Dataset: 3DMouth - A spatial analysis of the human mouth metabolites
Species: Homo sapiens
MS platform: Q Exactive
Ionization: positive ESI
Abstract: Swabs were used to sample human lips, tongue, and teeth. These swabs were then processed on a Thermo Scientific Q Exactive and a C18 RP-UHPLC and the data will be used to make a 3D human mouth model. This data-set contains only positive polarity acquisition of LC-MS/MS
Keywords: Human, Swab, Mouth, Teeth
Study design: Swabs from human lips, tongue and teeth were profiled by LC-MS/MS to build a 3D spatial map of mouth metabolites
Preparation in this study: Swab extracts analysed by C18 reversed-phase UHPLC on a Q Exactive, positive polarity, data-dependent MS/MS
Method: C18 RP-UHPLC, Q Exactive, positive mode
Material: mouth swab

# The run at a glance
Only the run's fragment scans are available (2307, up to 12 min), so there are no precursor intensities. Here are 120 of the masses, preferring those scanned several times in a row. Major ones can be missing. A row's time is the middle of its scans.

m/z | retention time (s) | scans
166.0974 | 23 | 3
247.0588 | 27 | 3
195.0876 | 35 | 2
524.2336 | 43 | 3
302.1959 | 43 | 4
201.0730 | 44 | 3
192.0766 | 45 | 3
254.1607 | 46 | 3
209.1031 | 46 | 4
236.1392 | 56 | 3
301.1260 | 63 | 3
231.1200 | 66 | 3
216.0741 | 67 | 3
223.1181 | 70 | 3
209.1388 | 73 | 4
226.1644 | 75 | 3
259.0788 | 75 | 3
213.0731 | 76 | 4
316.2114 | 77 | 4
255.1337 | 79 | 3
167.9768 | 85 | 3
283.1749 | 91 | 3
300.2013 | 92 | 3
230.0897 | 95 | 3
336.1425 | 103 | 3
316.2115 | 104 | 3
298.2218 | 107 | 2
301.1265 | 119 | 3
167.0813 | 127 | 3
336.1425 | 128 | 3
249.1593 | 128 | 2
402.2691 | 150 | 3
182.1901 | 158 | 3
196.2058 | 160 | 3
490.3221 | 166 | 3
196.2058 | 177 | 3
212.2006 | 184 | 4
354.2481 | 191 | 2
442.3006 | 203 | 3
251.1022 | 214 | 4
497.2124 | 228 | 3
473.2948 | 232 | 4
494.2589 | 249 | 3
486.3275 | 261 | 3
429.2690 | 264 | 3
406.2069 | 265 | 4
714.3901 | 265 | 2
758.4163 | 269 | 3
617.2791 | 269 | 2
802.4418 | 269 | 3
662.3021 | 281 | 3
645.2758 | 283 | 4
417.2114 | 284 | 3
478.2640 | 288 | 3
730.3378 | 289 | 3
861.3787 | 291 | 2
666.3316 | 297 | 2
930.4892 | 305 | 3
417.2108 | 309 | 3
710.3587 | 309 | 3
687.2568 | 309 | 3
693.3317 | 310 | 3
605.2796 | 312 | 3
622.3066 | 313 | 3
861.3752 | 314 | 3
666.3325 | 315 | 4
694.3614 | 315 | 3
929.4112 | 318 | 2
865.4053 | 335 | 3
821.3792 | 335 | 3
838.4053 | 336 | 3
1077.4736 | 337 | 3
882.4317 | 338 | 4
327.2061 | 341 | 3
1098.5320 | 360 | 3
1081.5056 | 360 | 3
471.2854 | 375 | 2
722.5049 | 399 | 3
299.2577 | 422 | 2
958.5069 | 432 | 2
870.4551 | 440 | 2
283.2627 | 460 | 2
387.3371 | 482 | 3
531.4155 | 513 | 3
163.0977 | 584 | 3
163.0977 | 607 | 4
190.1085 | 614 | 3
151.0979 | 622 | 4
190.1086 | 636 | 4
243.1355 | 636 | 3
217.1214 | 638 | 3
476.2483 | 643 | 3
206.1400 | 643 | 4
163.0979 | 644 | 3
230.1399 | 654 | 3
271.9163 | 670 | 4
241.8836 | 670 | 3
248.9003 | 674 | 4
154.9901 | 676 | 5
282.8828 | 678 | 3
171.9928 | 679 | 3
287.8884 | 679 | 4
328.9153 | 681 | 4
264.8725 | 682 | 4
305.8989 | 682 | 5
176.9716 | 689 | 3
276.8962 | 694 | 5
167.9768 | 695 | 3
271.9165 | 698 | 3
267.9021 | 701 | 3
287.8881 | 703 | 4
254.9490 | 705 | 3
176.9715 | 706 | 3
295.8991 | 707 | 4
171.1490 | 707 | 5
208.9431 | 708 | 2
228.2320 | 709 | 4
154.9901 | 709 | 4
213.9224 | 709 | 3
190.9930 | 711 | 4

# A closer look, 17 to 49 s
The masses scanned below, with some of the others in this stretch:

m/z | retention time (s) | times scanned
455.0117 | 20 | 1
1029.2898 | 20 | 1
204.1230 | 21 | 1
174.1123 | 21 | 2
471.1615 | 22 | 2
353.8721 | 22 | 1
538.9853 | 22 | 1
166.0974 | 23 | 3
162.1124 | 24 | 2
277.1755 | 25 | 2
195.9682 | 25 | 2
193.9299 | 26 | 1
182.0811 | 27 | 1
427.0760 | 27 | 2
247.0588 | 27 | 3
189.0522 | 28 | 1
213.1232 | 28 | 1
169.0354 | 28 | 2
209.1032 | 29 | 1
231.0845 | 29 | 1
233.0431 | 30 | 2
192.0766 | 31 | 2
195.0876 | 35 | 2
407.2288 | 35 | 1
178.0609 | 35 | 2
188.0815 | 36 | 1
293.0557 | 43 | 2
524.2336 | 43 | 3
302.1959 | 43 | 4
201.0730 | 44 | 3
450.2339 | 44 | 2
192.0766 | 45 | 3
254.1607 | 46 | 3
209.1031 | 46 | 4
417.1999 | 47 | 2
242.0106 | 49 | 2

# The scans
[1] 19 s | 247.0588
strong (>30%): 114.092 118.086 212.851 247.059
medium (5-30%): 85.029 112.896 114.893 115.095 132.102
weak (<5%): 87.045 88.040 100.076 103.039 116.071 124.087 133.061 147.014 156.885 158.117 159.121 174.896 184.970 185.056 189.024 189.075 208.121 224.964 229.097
Low-mass fragments fit 118.086 C5H12NO2+, 85.029 C4H5O2+.

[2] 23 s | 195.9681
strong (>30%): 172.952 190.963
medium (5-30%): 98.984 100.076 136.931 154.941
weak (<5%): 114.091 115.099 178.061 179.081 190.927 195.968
Likely inorganic or metal-containing ion.

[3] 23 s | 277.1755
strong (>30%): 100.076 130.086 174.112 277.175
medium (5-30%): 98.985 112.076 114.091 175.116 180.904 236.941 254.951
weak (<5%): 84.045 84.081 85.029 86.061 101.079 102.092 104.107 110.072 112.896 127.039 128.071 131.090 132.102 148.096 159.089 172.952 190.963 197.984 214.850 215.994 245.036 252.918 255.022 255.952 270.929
Ion C12H25N2O5+, likely [M+H]+ of C12H24N2O5; structure open. Class: Oxazinanes.
Ranked candidates for C12H24N2O5 [M+H]+: [O-][N+]1(CCOCC[N+]2([O-])CCOCC2)CCOCC1 (in silico), p=0.15 | 4-[2-(2-morpholin-4-yloxyethoxy)ethoxy]morpholine, C(CON1CCOCC1)OCCON1CCOCC1, p=0.04 | none of these, p=0.81
Assigned peaks: 84.081 C5H10N+ | 85.029 C4H5O2+ | 100.076 C5H10NO+ | 112.076 C6H10NO+ | 114.091 C6H12NO+ | 130.086 C6H12NO2+ | 132.102 C6H14NO2+ | 174.112 C8H16NO3+ | 277.175 precursor

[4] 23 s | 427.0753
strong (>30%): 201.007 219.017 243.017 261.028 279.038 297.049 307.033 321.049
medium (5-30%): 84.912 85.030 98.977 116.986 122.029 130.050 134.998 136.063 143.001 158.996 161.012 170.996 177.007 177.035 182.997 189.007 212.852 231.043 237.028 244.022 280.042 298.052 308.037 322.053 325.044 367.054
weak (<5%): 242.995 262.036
Losses from the precursor: C2H4O2 to 367.054. Low-mass fragments fit 130.050 C5H8NO3+.

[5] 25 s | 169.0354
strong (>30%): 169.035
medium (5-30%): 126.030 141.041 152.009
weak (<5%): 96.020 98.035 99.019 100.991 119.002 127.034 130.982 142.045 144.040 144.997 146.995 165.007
Level 2: Uric acid | C5H4N4O3 | [M+H]+ | O=c1[nH]c(=O)c2[nH]c(=O)[nH]c2[nH]1. Belongs to Organoheterocyclic compounds > Imidazopyrimidines.
Assigned peaks: 96.020 C3H2N3O+ | 98.035 C3H4N3O+ | 99.019 C3H3N2O2+ | 126.030 C4H4N3O2+ | 141.041 C4H5N4O2+ | 169.035 precursor

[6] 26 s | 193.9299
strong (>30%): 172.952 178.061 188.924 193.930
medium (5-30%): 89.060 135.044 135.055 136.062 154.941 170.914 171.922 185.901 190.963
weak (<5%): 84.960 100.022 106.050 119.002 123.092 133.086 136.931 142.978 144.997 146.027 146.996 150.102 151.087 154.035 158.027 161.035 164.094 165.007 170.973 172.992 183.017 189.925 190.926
Likely iron adduct ion: FeC3H5NO3Cl+.

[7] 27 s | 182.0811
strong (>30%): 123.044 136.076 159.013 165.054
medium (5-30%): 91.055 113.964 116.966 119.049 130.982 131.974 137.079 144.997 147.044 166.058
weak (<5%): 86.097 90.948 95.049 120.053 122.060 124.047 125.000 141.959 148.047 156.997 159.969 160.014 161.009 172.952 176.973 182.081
[M+H]+ of C9H11NO3, probably Tyrosine, NC(Cc1ccc(O)cc1)C(=O)O. Class: Carboxylic acids and derivatives.
Ranked candidates for C9H11NO3 [M+H]+: Tyrosine, NC(Cc1ccc(O)cc1)C(=O)O, p=0.86 | none of these, p=0.14
Assigned peaks: 91.055 C7H7+ benzyl/tropylium | 119.049 C8H7O+ | 123.044 C7H7O2+ | 136.076 C8H10NO+ tyrosine immonium | 147.044 C9H7O2+ | 165.054 C9H9O3+ | 182.081 precursor

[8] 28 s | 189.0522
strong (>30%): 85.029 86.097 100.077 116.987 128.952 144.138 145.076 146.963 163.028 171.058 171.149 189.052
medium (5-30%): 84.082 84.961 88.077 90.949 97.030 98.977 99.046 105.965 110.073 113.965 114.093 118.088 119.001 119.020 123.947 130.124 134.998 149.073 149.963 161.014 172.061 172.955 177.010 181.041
Low-mass fragments fit 85.029 C4H5O2+.

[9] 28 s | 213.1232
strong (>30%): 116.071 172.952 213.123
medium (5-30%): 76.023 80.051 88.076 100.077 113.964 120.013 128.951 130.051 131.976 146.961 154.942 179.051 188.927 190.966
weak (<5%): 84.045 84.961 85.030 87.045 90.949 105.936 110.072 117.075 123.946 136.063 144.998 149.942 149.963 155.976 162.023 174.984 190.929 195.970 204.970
Ion C10H17N2O3+, likely [M+H]+ of C10H16N2O3; structure open.

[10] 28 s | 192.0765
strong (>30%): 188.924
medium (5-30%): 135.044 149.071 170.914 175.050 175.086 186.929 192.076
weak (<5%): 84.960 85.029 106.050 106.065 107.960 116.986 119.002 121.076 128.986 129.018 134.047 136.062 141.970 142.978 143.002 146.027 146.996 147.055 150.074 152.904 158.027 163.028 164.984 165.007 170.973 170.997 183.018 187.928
Ion C9H10N3O2+, likely [M+H]+ of C9H9N3O2; structure open. Much of the strong signal is not assigned to this ion.

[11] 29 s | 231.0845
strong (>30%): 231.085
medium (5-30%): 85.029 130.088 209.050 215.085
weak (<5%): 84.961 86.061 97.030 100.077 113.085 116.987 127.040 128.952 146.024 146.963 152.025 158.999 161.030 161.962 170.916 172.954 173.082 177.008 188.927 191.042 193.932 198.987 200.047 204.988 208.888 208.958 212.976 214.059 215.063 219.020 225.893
Best ion formula, uncertain: C9H12N4NaO2+. This ion alone may not settle the call.

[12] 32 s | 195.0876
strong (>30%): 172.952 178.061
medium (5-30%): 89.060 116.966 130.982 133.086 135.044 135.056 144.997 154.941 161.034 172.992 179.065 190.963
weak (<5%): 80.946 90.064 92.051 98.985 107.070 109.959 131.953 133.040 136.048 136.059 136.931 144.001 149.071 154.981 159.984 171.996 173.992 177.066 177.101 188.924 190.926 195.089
Composition C8H11N4O2+; not identified further.
Ranked candidates for C8H10N4O2 [M+H]+: [3-(carbamoylamino)phenyl]urea, NC(=O)Nc1cccc(NC(N)=O)c1, p=0.38 | 3-(2-carbamoylhydrazinyl)benzamide, NC(=O)NNc1cccc(C(N)=O)c1, p=0.04 | none of these, p=0.58
Assigned peaks: 135.056 C7H7N2O+ | 178.061 C8H8N3O2+ | 195.089 precursor

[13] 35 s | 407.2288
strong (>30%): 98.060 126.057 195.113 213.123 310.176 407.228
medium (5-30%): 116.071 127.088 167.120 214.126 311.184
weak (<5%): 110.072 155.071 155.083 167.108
Ion C20H31N4O5+, likely [M+H]+ of C20H30N4O5; structure open.
Ranked candidates for C20H30N4O5 [M+H]+: O=C(O)C1CCCN1C(=O)C1CCCN1C(=O)C1CCCN1C(=O)C1CCCN1 (in silico), p=0.22 | O=C(OC(=O)C1CCCN1C(=O)C1CCCN1)C1CCCN1C(=O)C1CCCN1, p=0.04 | none of these, p=0.74
Assigned peaks: 98.060 C5H8NO+ | 116.071 C5H10NO2+ | 195.113 C10H15N2O2+ | 213.123 C10H17N2O3+ | 310.176 C15H24N3O4+ | 407.228 precursor

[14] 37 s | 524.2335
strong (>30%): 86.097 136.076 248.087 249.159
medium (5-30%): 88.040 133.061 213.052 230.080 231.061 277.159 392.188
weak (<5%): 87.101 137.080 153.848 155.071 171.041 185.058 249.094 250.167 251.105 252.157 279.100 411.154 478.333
Ion C23H34N5O9+, likely [M+H]+ of C23H33N5O9; structure open. Class: Polypeptides.
Assigned peaks: 86.097 C5H12N+ | 88.040 C3H6NO2+ | 133.061 C4H9N2O3+ | 136.076 C8H10NO+ | 213.052 C8H9N2O5+ | 231.061 C8H11N2O6+ | 248.087 C8H14N3O6+ | 249.159 C14H21N2O2+ | 277.159 C20H21O+

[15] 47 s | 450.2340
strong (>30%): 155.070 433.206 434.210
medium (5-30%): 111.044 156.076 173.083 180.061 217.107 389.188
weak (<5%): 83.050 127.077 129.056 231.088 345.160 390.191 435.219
Composition C20H36NO10+; not identified further. Class: Carboxylic acids and derivatives.
Assigned peaks: 111.044 C6H7O2+ | 173.083 C11H11NO+• | 217.107 C10H17O5+ | 231.088 C10H15O6+ | 433.206 C20H33O10+

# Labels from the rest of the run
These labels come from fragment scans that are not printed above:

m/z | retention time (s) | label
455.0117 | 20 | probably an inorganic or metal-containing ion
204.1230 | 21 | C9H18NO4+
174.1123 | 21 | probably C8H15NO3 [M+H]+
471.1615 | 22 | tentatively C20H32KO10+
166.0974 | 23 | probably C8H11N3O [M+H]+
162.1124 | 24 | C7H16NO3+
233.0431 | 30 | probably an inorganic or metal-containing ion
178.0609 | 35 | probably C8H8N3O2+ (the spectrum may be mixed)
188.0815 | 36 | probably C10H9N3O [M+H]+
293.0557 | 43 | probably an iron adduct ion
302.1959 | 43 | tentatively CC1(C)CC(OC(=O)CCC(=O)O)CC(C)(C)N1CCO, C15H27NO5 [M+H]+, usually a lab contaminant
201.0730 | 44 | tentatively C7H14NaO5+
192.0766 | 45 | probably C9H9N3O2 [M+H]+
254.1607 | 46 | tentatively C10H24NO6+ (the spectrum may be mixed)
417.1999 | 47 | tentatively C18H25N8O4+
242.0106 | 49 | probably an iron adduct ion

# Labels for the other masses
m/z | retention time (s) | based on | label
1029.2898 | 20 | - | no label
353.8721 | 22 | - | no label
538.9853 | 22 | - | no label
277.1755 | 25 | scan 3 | probably C12H24N2O5 [M+H]+
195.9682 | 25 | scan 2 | probably an inorganic or metal-containing ion
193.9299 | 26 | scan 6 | probably an iron adduct ion
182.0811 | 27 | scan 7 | likely Tyrosine, C9H11NO3 [M+H]+
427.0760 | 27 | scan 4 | no label
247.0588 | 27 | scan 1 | no label
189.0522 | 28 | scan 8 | no label
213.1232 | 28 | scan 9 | probably C10H16N2O3 [M+H]+
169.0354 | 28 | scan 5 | putatively Uric acid, C5H4N4O3 [M+H]+
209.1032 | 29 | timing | probably [M+NH4]+ of the molecule that gives 192.0766 (C9H9N3O2)
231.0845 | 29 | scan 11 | tentatively C9H12N4NaO2+
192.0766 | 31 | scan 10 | probably C9H9N3O2 [M+H]+ (the spectrum may be mixed)
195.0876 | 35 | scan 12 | C8H11N4O2+
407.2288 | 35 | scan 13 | probably C20H30N4O5 [M+H]+
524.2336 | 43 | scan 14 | probably C23H33N5O9 [M+H]+
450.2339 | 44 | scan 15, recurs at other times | C20H36NO10+ (perhaps background, or a peak's tail)
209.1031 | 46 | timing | probably [M+NH4]+ of the molecule that gives 192.0766 (C9H9N3O2)

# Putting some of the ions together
- At 31 s, 2 masses probably come from one molecule, C9H9N3O2: 192.0766 [M+H]+ and 209.1032 [M+NH4]+.
- At 45 s, 2 masses probably come from one molecule, C9H9N3O2: 192.0766 [M+H]+ and 209.1031 [M+NH4]+.